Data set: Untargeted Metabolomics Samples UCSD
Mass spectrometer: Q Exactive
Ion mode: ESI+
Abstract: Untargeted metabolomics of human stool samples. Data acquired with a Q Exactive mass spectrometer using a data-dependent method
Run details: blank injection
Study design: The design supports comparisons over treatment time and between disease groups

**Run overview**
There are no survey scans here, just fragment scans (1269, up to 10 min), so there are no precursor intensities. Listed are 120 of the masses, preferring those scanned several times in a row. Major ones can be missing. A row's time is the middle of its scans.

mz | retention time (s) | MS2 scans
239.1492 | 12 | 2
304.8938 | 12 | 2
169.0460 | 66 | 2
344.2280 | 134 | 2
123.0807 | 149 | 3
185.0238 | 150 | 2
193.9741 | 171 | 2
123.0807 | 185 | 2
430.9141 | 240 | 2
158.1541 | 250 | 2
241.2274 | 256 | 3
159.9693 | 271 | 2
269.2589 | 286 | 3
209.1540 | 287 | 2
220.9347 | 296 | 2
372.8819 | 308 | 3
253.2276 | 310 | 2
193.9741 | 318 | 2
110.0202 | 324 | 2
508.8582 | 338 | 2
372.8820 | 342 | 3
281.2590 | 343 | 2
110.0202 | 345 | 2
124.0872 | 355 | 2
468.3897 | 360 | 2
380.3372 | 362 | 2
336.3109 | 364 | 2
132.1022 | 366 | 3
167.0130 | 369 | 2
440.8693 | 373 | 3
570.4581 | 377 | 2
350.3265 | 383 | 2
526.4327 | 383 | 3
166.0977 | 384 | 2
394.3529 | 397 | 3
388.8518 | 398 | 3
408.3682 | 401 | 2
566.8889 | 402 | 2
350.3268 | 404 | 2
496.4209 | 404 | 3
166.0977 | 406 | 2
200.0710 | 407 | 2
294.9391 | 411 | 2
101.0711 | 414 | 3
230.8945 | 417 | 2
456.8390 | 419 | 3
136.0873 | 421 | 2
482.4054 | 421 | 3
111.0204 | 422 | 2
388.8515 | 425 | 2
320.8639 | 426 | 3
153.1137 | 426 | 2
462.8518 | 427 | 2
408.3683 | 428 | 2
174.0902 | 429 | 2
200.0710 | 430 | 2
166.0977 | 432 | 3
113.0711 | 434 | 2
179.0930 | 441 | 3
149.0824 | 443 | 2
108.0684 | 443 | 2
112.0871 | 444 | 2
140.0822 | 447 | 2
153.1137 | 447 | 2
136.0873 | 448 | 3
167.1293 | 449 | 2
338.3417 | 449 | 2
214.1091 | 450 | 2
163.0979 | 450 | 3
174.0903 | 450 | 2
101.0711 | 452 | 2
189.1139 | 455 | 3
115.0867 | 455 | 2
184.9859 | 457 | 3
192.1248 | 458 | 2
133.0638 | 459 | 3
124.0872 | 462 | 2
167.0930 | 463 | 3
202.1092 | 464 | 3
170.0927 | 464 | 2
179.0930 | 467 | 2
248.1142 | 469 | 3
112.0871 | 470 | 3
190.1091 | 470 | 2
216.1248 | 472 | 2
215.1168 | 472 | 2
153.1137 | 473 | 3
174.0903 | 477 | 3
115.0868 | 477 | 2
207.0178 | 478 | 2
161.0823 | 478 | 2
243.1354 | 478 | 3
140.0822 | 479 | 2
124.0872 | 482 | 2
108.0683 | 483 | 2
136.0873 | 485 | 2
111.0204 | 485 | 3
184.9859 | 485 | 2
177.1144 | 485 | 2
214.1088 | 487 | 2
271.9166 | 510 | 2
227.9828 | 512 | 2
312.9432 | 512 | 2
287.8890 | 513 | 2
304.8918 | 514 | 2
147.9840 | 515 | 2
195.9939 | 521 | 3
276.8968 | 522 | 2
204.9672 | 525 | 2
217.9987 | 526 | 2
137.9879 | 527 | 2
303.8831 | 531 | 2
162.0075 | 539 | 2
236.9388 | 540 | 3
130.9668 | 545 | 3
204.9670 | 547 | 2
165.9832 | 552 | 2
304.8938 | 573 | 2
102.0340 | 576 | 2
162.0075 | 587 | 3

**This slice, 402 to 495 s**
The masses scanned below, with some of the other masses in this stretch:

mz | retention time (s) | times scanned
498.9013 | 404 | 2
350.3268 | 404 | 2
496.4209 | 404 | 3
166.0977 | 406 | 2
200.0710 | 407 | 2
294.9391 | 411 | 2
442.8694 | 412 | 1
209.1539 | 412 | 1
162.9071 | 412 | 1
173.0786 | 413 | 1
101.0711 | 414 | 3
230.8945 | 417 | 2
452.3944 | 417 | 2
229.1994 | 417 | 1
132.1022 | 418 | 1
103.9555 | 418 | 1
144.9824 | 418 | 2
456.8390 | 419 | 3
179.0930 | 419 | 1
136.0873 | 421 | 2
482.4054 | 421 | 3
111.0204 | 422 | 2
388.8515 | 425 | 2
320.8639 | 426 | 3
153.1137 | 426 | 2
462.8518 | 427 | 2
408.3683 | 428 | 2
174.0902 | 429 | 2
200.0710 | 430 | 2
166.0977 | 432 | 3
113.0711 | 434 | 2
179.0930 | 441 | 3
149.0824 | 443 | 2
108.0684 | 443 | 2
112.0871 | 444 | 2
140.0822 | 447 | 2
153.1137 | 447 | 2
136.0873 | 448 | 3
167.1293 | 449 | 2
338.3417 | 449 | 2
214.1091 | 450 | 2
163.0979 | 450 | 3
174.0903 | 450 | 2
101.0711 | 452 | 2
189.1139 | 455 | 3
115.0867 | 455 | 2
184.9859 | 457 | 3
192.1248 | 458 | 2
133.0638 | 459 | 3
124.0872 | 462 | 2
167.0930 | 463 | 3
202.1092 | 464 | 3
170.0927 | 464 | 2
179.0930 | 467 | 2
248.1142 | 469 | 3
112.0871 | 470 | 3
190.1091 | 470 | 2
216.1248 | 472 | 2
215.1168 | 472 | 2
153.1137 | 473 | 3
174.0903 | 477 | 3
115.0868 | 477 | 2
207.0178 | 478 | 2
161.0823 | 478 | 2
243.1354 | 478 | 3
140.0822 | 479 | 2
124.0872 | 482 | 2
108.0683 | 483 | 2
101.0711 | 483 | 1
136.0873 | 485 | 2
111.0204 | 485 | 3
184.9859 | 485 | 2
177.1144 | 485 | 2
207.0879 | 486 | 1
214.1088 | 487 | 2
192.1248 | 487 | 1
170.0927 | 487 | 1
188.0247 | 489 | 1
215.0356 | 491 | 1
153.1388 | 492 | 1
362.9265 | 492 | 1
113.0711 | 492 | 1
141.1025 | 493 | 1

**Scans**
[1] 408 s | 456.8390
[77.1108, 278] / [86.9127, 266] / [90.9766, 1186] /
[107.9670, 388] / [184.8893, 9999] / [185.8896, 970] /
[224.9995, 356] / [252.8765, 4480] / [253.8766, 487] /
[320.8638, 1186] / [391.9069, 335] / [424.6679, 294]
Reads as inorganic or metal-containing ion. Confidence 0.80.

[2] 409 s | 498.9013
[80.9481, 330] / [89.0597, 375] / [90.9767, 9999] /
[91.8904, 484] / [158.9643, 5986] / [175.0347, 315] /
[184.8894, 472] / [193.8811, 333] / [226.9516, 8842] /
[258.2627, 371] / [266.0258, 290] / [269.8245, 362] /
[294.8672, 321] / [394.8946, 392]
Reads as salt cluster ion. Confidence 0.96.

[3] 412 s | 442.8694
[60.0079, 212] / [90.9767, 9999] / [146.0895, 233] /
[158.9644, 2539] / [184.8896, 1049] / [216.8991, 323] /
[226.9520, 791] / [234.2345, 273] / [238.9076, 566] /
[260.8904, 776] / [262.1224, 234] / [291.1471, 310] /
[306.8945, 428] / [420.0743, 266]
Reads as inorganic or metal-containing ion. Confidence 0.80.

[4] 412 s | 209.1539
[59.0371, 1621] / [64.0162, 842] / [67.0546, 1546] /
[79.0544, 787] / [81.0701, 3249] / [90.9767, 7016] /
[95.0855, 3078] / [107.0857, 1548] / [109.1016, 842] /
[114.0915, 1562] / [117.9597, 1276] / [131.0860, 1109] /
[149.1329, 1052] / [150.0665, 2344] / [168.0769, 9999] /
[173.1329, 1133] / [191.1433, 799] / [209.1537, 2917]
Best ion formula, uncertain: C13H21O2+. Much of the strong signal is not assigned to this ion.

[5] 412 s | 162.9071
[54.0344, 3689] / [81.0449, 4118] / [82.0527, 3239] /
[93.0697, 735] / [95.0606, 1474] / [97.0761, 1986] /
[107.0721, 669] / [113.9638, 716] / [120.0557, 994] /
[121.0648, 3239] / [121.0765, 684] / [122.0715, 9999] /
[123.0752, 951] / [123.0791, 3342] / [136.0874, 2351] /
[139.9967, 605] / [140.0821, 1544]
No annotation.

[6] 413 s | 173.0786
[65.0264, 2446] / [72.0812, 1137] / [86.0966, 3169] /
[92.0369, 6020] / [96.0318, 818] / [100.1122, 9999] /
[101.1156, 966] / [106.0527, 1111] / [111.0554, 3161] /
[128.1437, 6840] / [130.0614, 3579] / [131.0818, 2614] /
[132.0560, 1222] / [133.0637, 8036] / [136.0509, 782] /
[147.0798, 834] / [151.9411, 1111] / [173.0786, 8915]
Unknown.

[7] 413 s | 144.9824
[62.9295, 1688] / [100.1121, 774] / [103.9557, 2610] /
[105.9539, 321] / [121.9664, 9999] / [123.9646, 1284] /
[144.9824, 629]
Reads as inorganic or metal-containing ion. Confidence 0.80.

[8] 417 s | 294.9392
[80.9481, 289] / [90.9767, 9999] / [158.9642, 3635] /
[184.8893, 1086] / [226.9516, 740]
Reads as salt cluster ion. Confidence 0.80.

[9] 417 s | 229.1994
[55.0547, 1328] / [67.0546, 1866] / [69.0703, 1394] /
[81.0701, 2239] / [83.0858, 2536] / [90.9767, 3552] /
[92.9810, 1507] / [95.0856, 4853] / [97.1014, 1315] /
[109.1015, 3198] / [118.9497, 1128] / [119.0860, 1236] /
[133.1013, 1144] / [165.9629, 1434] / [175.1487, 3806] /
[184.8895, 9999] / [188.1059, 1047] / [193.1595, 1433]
Ion formula C13H26NO2+; adduct and structure open. Confidence 0.96. Likely class: Fatty Acyls. What was isolated is the M+1 isotope of that ion.

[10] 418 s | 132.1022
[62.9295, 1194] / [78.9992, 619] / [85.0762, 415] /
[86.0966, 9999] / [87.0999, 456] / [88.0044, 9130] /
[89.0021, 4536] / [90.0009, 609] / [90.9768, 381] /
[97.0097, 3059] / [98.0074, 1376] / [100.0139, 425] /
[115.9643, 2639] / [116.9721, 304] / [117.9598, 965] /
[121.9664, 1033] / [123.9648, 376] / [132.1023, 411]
[M+H]+ of C6H13NO2; a weak lead is Leucine, CC(C)CC(N)C(=O)O or something close to it. Much of the strong signal is not assigned to this ion.

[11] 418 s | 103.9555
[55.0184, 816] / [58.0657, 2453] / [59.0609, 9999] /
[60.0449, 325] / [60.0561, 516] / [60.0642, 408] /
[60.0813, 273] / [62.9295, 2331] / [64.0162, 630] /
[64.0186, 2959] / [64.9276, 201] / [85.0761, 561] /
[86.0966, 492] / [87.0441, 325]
Not annotated.

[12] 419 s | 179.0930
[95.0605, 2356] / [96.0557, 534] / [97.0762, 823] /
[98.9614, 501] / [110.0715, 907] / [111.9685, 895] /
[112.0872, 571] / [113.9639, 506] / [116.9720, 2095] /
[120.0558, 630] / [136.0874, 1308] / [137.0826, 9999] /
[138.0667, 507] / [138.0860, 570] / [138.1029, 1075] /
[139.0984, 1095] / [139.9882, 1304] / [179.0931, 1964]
C8H11N4O+; most likely C8H10N4O as [M+H]+. No structure assigned. Confidence 0.82.
Peak formulas, by exact mass: 95.0605 C5H7N2+ (C3H4N2O lost); 96.0557 C4H6N3+ (C4H5NO lost); 97.0762 C5H9N2+ (C3H2N2O lost); 110.0715 C5H8N3+ (C3H3NO lost); 112.0872 C5H10N3+ (C3HNO lost); 120.0558 C6H6N3+ (C2H5NO lost); 136.0874 C7H10N3+ (HNCO lost); 137.0826 C6H9N4+ (C2H2O lost); 138.0667 C6H8N3O+ (C2H3N lost); 179.0931 precursor

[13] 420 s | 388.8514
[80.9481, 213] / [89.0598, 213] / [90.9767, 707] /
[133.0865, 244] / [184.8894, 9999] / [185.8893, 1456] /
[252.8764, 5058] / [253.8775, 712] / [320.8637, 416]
Reads as inorganic or metal-containing ion. Confidence 0.80.

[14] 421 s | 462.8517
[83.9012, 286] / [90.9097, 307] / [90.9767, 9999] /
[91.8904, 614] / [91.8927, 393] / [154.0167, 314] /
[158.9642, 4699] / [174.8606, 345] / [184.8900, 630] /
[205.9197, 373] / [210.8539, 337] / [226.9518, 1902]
Probably not a sample metabolite as such: salt cluster ion, C4H8O10Cl2Na6K+. Confidence 0.87.

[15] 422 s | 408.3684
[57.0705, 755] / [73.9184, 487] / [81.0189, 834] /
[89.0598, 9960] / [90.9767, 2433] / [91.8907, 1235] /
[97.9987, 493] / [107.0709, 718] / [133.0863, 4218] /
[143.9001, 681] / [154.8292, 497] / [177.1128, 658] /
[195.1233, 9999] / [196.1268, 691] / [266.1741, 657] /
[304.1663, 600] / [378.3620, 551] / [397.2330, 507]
[M+NH4]+ of C22H46O5; a weak lead is 2-[2-[2-(2-tetradecoxyethoxy)ethoxy]ethoxy]ethanol, CCCCCCCCCCCCCCOCCOCCOCCOCCO or something close to it. Confidence 0.60. Likely class: Organooxygen compounds.
Peak formulas, by exact mass: 57.0705 C4H9+; 107.0709 C4H11O3+; 195.1233 C8H19O5+

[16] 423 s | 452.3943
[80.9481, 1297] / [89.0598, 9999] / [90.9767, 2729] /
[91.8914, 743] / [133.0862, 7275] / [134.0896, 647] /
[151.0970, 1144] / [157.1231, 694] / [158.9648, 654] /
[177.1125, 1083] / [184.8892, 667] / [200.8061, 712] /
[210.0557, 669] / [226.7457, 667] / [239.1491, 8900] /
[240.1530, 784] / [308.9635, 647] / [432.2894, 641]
Likely CCCCCCCCCCCCCCOCCOCCOCCOCCOCCO or a close isomer (C24H50O6, [M+NH4]+). Confidence 0.71.
Peak formulas, by exact mass: 151.0970 C6H15O4+; 157.1231 C9H17O2+; 239.1491 C10H23O6+

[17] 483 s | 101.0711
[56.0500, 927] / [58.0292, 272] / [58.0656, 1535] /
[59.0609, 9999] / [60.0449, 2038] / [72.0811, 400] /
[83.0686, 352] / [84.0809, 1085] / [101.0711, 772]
C4H9N2O+; most likely C4H8N2O as [M+H]+. No structure assigned. Confidence 0.81.
Peak formulas, by exact mass: 56.0500 C3H6N+ (CH3NO lost); 58.0656 C3H8N+ (HNCO lost); 59.0609 C2H7N2+ (C2H2O lost); 60.0449 C2H6NO+ (C2H3N lost); 101.0711 precursor

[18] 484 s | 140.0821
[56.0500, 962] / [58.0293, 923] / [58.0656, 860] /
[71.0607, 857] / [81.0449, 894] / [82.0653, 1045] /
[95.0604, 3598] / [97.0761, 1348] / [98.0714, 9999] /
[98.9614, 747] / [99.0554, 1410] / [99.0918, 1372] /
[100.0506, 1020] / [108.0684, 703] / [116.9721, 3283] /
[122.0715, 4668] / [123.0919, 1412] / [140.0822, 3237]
C6H10N3O+; most likely C6H9N3O as [M+H]+. No structure assigned. Confidence 0.85.
Peak formulas, by exact mass: 56.0500 C3H6N+ (C3H4N2O lost); 58.0293 C2H4NO+ (C4H6N2 lost); 58.0656 C3H8N+ (C3H2N2O lost); 71.0607 C3H7N2+ (C3H3NO lost); 81.0449 C4H5N2+ (C2H5NO lost); 82.0653 C5H8N+ (CH2N2O lost); 95.0604 C5H7N2+ (CH3NO lost); 97.0761 C5H9N2+ (HNCO lost); 98.0714 C4H8N3+ (C2H2O lost); 99.0554 C4H7N2O+ (C2H3N lost); 100.0506 C3H6N3O+ (C3H4 lost); 122.0715 C6H8N3+ (H2O lost); 140.0822 precursor

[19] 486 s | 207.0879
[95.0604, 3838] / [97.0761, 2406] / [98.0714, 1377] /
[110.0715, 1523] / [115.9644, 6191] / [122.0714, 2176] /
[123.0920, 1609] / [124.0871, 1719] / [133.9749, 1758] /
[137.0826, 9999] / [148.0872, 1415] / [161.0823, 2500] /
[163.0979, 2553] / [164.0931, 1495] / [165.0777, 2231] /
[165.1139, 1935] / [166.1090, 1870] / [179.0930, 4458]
Best ion formula, uncertain: C9H11N4O2+. Confidence 0.56.
Peak formulas, by exact mass: 95.0604 C5H7N2+; 97.0761 C5H9N2+; 98.0714 C4H8N3+; 110.0715 C5H8N3+ (C4H3NO2 lost); 122.0714 C6H8N3+ (C3H3NO2 lost); 123.0920 C7H11N2+ (C2N2O2 lost); 124.0871 C6H10N3+ (C3HNO2 lost); 137.0826 C6H9N4+ (C3H2O2 lost); 148.0872 C8H10N3+ (CHNO2 lost); 161.0823 C8H9N4+ (CH2O2 lost); 163.0979 C8H11N4+ (CO2 lost); 165.0777 C7H9N4O+ (C2H2O lost); 179.0930 C8H11N4O+ (CO lost)

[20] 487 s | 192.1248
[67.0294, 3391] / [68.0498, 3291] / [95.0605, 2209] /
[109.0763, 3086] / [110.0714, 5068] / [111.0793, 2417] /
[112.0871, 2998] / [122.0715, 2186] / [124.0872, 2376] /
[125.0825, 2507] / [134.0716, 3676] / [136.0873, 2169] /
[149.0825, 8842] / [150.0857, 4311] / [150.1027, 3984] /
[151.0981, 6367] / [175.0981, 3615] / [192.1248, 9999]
Best ion formula, uncertain: C9H14N5+. Confidence 0.88.
Peak formulas, by exact mass: 67.0294 C3H3N2+; 68.0498 C4H6N+; 95.0605 C5H7N2+ (C4H7N3 lost); 109.0763 C6H9N2+ (C3H5N3 lost); 110.0714 C5H8N3+ (C4H6N2 lost); 112.0871 C5H10N3+ (C4H4N2 lost); 122.0715 C6H8N3+ (C3H6N2 lost); 124.0872 C6H10N3+ (C3H4N2 lost); 125.0825 C5H9N4+ (C4H5N lost); 134.0716 C7H8N3+ (C2H6N2 lost); 136.0873 C7H10N3+ (C2H4N2 lost); 149.0825 C7H9N4+ (C2H5N lost); 150.1027 C8H12N3+ (CH2N2 lost); 151.0981 C7H11N4+ (C2H3N lost); 175.0981 C9H11N4+ (NH3 lost); 192.1248 precursor

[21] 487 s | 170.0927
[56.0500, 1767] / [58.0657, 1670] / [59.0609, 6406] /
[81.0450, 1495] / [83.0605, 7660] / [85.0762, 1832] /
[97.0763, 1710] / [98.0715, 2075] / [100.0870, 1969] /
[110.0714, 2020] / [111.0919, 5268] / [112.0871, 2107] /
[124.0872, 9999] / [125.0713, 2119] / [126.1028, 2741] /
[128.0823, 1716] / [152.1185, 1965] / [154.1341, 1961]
C7H12N3O2+; most likely C7H11N3O2 as [M+H]+. No structure assigned. Confidence 0.79.
Peak formulas, by exact mass: 56.0500 C3H6N+; 58.0657 C3H8N+; 59.0609 C2H7N2+; 81.0450 C4H5N2+ (C3H7NO2 lost); 83.0605 C4H7N2+ (C3H5NO2 lost); 85.0762 C4H9N2+ (C3H3NO2 lost); 97.0763 C5H9N2+ (C2H3NO2 lost); 98.0715 C4H8N3+ (C3H4O2 lost); 100.0870 C4H10N3+ (C3H2O2 lost); 110.0714 C5H8N3+ (C2H4O2 lost); 111.0919 C6H11N2+ (CHNO2 lost); 112.0871 C5H10N3+ (C2H2O2 lost); 124.0872 C6H10N3+ (CH2O2 lost); 125.0713 C6H9N2O+ (CH3NO lost); 126.1028 C6H12N3+ (CO2 lost); 128.0823 C5H10N3O+ (C2H2O lost)
Possible structures (probability): 1-Methyl-L-histidine, Cn1cnc(CC(N)C(=O)O)c1 as [M+H]+ (0.06); 3-methylhistidine, C[n+]1c[nH]cc1CC(N)C(=O)O as [M+H]+ (0.06); 2-(1H-imidazol-5-ylmethylamino)propanoic acid, CC(NCc1cnc[nH]1)C(=O)O as [M+H]+ (0.04); none of these (0.84)

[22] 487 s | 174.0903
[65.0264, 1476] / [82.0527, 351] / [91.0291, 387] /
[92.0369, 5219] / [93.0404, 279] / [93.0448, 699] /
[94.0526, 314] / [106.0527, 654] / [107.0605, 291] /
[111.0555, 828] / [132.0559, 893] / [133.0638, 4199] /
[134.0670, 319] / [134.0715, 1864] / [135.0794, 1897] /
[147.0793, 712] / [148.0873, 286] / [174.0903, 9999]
Precursor loses HCN to 147.0793.

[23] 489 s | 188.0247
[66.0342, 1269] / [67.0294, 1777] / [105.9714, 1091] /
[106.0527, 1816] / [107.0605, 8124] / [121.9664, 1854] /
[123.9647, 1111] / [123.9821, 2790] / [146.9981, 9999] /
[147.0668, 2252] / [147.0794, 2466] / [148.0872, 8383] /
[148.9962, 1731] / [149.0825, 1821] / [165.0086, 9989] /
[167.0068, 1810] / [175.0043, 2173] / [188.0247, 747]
Probably not a sample metabolite as such: iron adduct ion, FeC5H12N2O2+. Confidence 0.65.

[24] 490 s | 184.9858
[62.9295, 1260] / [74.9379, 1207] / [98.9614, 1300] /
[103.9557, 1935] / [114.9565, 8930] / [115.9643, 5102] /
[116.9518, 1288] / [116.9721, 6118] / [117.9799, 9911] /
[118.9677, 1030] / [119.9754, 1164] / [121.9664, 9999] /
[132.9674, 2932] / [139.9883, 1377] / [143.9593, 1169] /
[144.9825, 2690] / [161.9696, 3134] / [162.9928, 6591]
Reads as inorganic or metal-containing ion. Confidence 0.80.

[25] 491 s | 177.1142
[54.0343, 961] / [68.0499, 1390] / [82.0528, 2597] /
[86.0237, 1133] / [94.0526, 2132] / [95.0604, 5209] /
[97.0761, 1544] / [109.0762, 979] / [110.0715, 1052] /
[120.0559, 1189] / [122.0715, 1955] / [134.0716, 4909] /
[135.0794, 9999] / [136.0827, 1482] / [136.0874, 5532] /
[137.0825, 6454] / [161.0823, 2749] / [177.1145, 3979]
Best ion formula, uncertain: C9H13N4+. Another ion of the same compound would help confirm this. Confidence 0.86.
Peak formulas, by exact mass: 54.0343 C3H4N+; 68.0499 C4H6N+; 94.0526 C5H6N2+•; 95.0604 C5H7N2+ (C4H6N2 lost); 97.0761 C5H9N2+ (C4H4N2 lost); 109.0762 C6H9N2+ (C3H4N2 lost); 110.0715 C5H8N3+ (C4H5N lost); 120.0559 C6H6N3+ (C3H7N lost); 122.0715 C6H8N3+ (C3H5N lost); 134.0716 C7H8N3+ (C2H5N lost); 135.0794 C7H9N3+•; 136.0874 C7H10N3+ (C2H3N lost); 137.0825 C6H9N4+ (C3H4 lost); 161.0823 C8H9N4+ (CH4 lost); 177.1145 precursor

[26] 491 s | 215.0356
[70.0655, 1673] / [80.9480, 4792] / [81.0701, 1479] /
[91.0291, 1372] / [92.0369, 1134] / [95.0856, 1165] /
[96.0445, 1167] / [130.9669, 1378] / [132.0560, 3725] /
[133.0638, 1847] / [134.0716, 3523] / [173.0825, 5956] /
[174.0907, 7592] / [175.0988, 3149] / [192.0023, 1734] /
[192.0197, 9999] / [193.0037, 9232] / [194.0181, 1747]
Probably not a sample metabolite as such: iron adduct ion, FeC6H13N3O2+. This scan alone may not settle the call. Confidence 0.84.

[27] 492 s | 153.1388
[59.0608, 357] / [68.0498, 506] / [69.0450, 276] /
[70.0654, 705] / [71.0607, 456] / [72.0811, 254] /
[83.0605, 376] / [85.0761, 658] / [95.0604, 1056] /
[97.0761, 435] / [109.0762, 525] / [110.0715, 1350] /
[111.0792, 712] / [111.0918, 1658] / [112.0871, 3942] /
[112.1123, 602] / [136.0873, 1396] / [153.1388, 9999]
Ion formula C9H17N2+; adduct and structure open.

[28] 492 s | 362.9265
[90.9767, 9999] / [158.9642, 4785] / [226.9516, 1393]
Reads as salt cluster ion. Confidence 0.94.

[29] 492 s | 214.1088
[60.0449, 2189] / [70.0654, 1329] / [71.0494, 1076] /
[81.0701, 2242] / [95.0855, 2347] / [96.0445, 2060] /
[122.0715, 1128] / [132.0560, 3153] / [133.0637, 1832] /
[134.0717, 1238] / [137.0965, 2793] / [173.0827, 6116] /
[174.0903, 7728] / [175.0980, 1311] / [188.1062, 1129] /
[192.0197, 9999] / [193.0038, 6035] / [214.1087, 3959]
Ion formula C11H12N5+; adduct and structure open. This scan alone may not settle the call. Confidence 0.94.
Peak formulas, by exact mass: 70.0654 C4H8N+; 81.0701 C6H9+; 122.0715 C6H8N3+ (C5H4N2 lost); 132.0560 C7H6N3+ (C4H6N2 lost); 133.0637 C7H7N3+•; 134.0717 C7H8N3+ (C4H4N2 lost); 173.0827 C9H9N4+ (C2H3N lost); 174.0903 C9H10N4+•; 175.0980 C9H11N4+ (C2HN lost); 188.1062 C10H12N4+•; 214.1087 precursor

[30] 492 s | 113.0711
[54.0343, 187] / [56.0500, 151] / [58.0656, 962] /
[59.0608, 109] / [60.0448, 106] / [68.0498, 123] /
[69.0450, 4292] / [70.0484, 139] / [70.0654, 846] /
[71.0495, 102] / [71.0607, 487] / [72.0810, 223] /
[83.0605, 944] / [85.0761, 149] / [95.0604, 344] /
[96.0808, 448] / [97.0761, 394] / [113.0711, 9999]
C5H9N2O+; most likely C5H8N2O as [M+H]+. No structure assigned. Confidence 0.85.
Peak formulas, by exact mass: 54.0343 C3H4N+ (C2H5NO lost); 58.0656 C3H8N+ (C2HNO lost); 69.0450 C3H5N2+ (C2H4O lost); 70.0654 C4H8N+ (HNCO lost); 71.0607 C3H7N2+ (C2H2O lost); 83.0605 C4H7N2+ (CH2O lost); 95.0604 C5H7N2+ (H2O lost); 113.0711 precursor
Possible structures for C5H8N2O [M+H]+ (probability): OCCn1ccnc1 (0.28); none of these (0.72)

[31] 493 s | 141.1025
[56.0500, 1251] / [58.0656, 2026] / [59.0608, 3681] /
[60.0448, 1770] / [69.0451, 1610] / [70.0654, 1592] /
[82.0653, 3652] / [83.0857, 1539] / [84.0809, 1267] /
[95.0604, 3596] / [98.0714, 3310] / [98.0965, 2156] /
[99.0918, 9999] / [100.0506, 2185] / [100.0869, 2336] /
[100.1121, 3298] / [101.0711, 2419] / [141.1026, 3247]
C7H13N2O+; most likely C7H12N2O as [M+H]+. No structure assigned. Confidence 0.84.
Peak formulas, by exact mass: 56.0500 C3H6N+ (C4H7NO lost); 58.0656 C3H8N+ (C4H5NO lost); 59.0608 C2H7N2+ (C5H6O lost); 60.0448 C2H6NO+ (C5H7N lost); 69.0451 C3H5N2+ (C4H8O lost); 70.0654 C4H8N+ (C3H5NO lost); 82.0653 C5H8N+ (C2H5NO lost); 83.0857 C6H11+ (CH2N2O lost); 84.0809 C5H10N+ (C2H3NO lost); 95.0604 C5H7N2+ (C2H6O lost); 98.0965 C6H12N+ (HNCO lost); 99.0918 C5H11N2+ (C2H2O lost); 101.0711 C4H9N2O+ (C3H4 lost); 141.1026 precursor

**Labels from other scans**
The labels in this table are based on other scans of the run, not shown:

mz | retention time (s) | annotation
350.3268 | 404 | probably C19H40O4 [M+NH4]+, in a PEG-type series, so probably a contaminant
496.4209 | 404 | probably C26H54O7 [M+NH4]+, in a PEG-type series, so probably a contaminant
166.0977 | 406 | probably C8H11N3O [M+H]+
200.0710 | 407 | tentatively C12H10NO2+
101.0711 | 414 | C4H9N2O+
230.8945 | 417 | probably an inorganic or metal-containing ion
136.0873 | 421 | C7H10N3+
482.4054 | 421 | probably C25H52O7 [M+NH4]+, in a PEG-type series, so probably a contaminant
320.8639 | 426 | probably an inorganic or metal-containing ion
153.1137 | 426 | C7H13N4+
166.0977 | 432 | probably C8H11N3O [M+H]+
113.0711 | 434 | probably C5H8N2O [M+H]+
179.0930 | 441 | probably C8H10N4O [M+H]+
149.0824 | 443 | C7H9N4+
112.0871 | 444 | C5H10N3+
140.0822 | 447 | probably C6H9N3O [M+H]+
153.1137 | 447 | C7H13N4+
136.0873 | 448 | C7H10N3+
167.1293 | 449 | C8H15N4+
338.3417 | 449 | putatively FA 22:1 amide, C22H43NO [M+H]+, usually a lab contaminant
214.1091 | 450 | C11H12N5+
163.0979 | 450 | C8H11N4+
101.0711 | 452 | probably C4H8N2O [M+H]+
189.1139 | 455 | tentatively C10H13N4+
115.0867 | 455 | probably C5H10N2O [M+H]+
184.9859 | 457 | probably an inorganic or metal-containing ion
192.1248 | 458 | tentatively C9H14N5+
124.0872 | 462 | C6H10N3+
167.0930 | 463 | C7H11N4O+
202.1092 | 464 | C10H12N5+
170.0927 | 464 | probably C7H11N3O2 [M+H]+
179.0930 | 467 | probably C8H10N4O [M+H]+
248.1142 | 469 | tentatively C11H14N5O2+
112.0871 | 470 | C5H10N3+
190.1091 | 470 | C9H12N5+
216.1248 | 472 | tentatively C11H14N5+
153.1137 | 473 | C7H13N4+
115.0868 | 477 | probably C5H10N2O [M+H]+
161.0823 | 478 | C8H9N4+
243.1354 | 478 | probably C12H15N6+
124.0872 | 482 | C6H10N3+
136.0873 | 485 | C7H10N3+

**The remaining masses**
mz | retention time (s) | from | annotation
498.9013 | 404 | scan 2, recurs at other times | probably a salt cluster ion (perhaps background, or a peak's tail)
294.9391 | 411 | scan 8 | probably a salt cluster ion
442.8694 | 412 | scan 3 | probably an inorganic or metal-containing ion
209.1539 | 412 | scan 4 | tentatively C13H21O2+ (the spectrum may be mixed)
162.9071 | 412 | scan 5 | unlabelled
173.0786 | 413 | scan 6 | unlabelled
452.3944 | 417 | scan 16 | likely CCCCCCCCCCCCCCOCCOCCOCCOCCOCCO or an isomer, C24H50O6 [M+NH4]+, usually a lab contaminant
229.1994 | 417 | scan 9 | perhaps an isotope peak of C13H26NO2+
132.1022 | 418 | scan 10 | tentatively Leucine or an isomer, C6H13NO2 [M+H]+ (the spectrum may be mixed)
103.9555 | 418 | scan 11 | unlabelled
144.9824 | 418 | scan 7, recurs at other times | probably an inorganic or metal-containing ion (perhaps background, or a peak's tail)
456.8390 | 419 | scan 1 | probably an inorganic or metal-containing ion
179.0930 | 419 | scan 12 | probably C8H10N4O [M+H]+
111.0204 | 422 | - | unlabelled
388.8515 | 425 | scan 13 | probably an inorganic or metal-containing ion
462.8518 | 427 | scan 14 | probably a salt cluster ion
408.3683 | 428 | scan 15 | tentatively 2-[2-[2-(2-tetradecoxyethoxy)ethoxy]ethoxy]ethanol or an isomer, C22H46O5 [M+NH4]+, usually a lab contaminant
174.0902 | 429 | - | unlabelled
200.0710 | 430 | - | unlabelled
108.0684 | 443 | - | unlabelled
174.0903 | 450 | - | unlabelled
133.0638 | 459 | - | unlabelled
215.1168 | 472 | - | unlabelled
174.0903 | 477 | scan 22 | unlabelled
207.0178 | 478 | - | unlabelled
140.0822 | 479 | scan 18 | probably C6H9N3O [M+H]+
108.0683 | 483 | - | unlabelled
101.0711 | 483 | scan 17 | probably C4H8N2O [M+H]+
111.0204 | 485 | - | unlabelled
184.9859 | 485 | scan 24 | probably an inorganic or metal-containing ion
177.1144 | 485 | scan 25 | tentatively C9H13N4+
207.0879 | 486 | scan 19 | tentatively C9H11N4O2+
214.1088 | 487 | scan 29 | probably C11H12N5+
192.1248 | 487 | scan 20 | tentatively C9H14N5+
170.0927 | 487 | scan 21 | probably C7H11N3O2 [M+H]+
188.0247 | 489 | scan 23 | probably an iron adduct ion
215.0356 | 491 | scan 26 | probably an iron adduct ion
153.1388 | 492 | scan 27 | probably C9H17N2+
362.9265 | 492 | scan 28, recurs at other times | probably a salt cluster ion (perhaps background, or a peak's tail)
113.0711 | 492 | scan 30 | probably C5H8N2O [M+H]+
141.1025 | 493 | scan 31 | probably C7H12N2O [M+H]+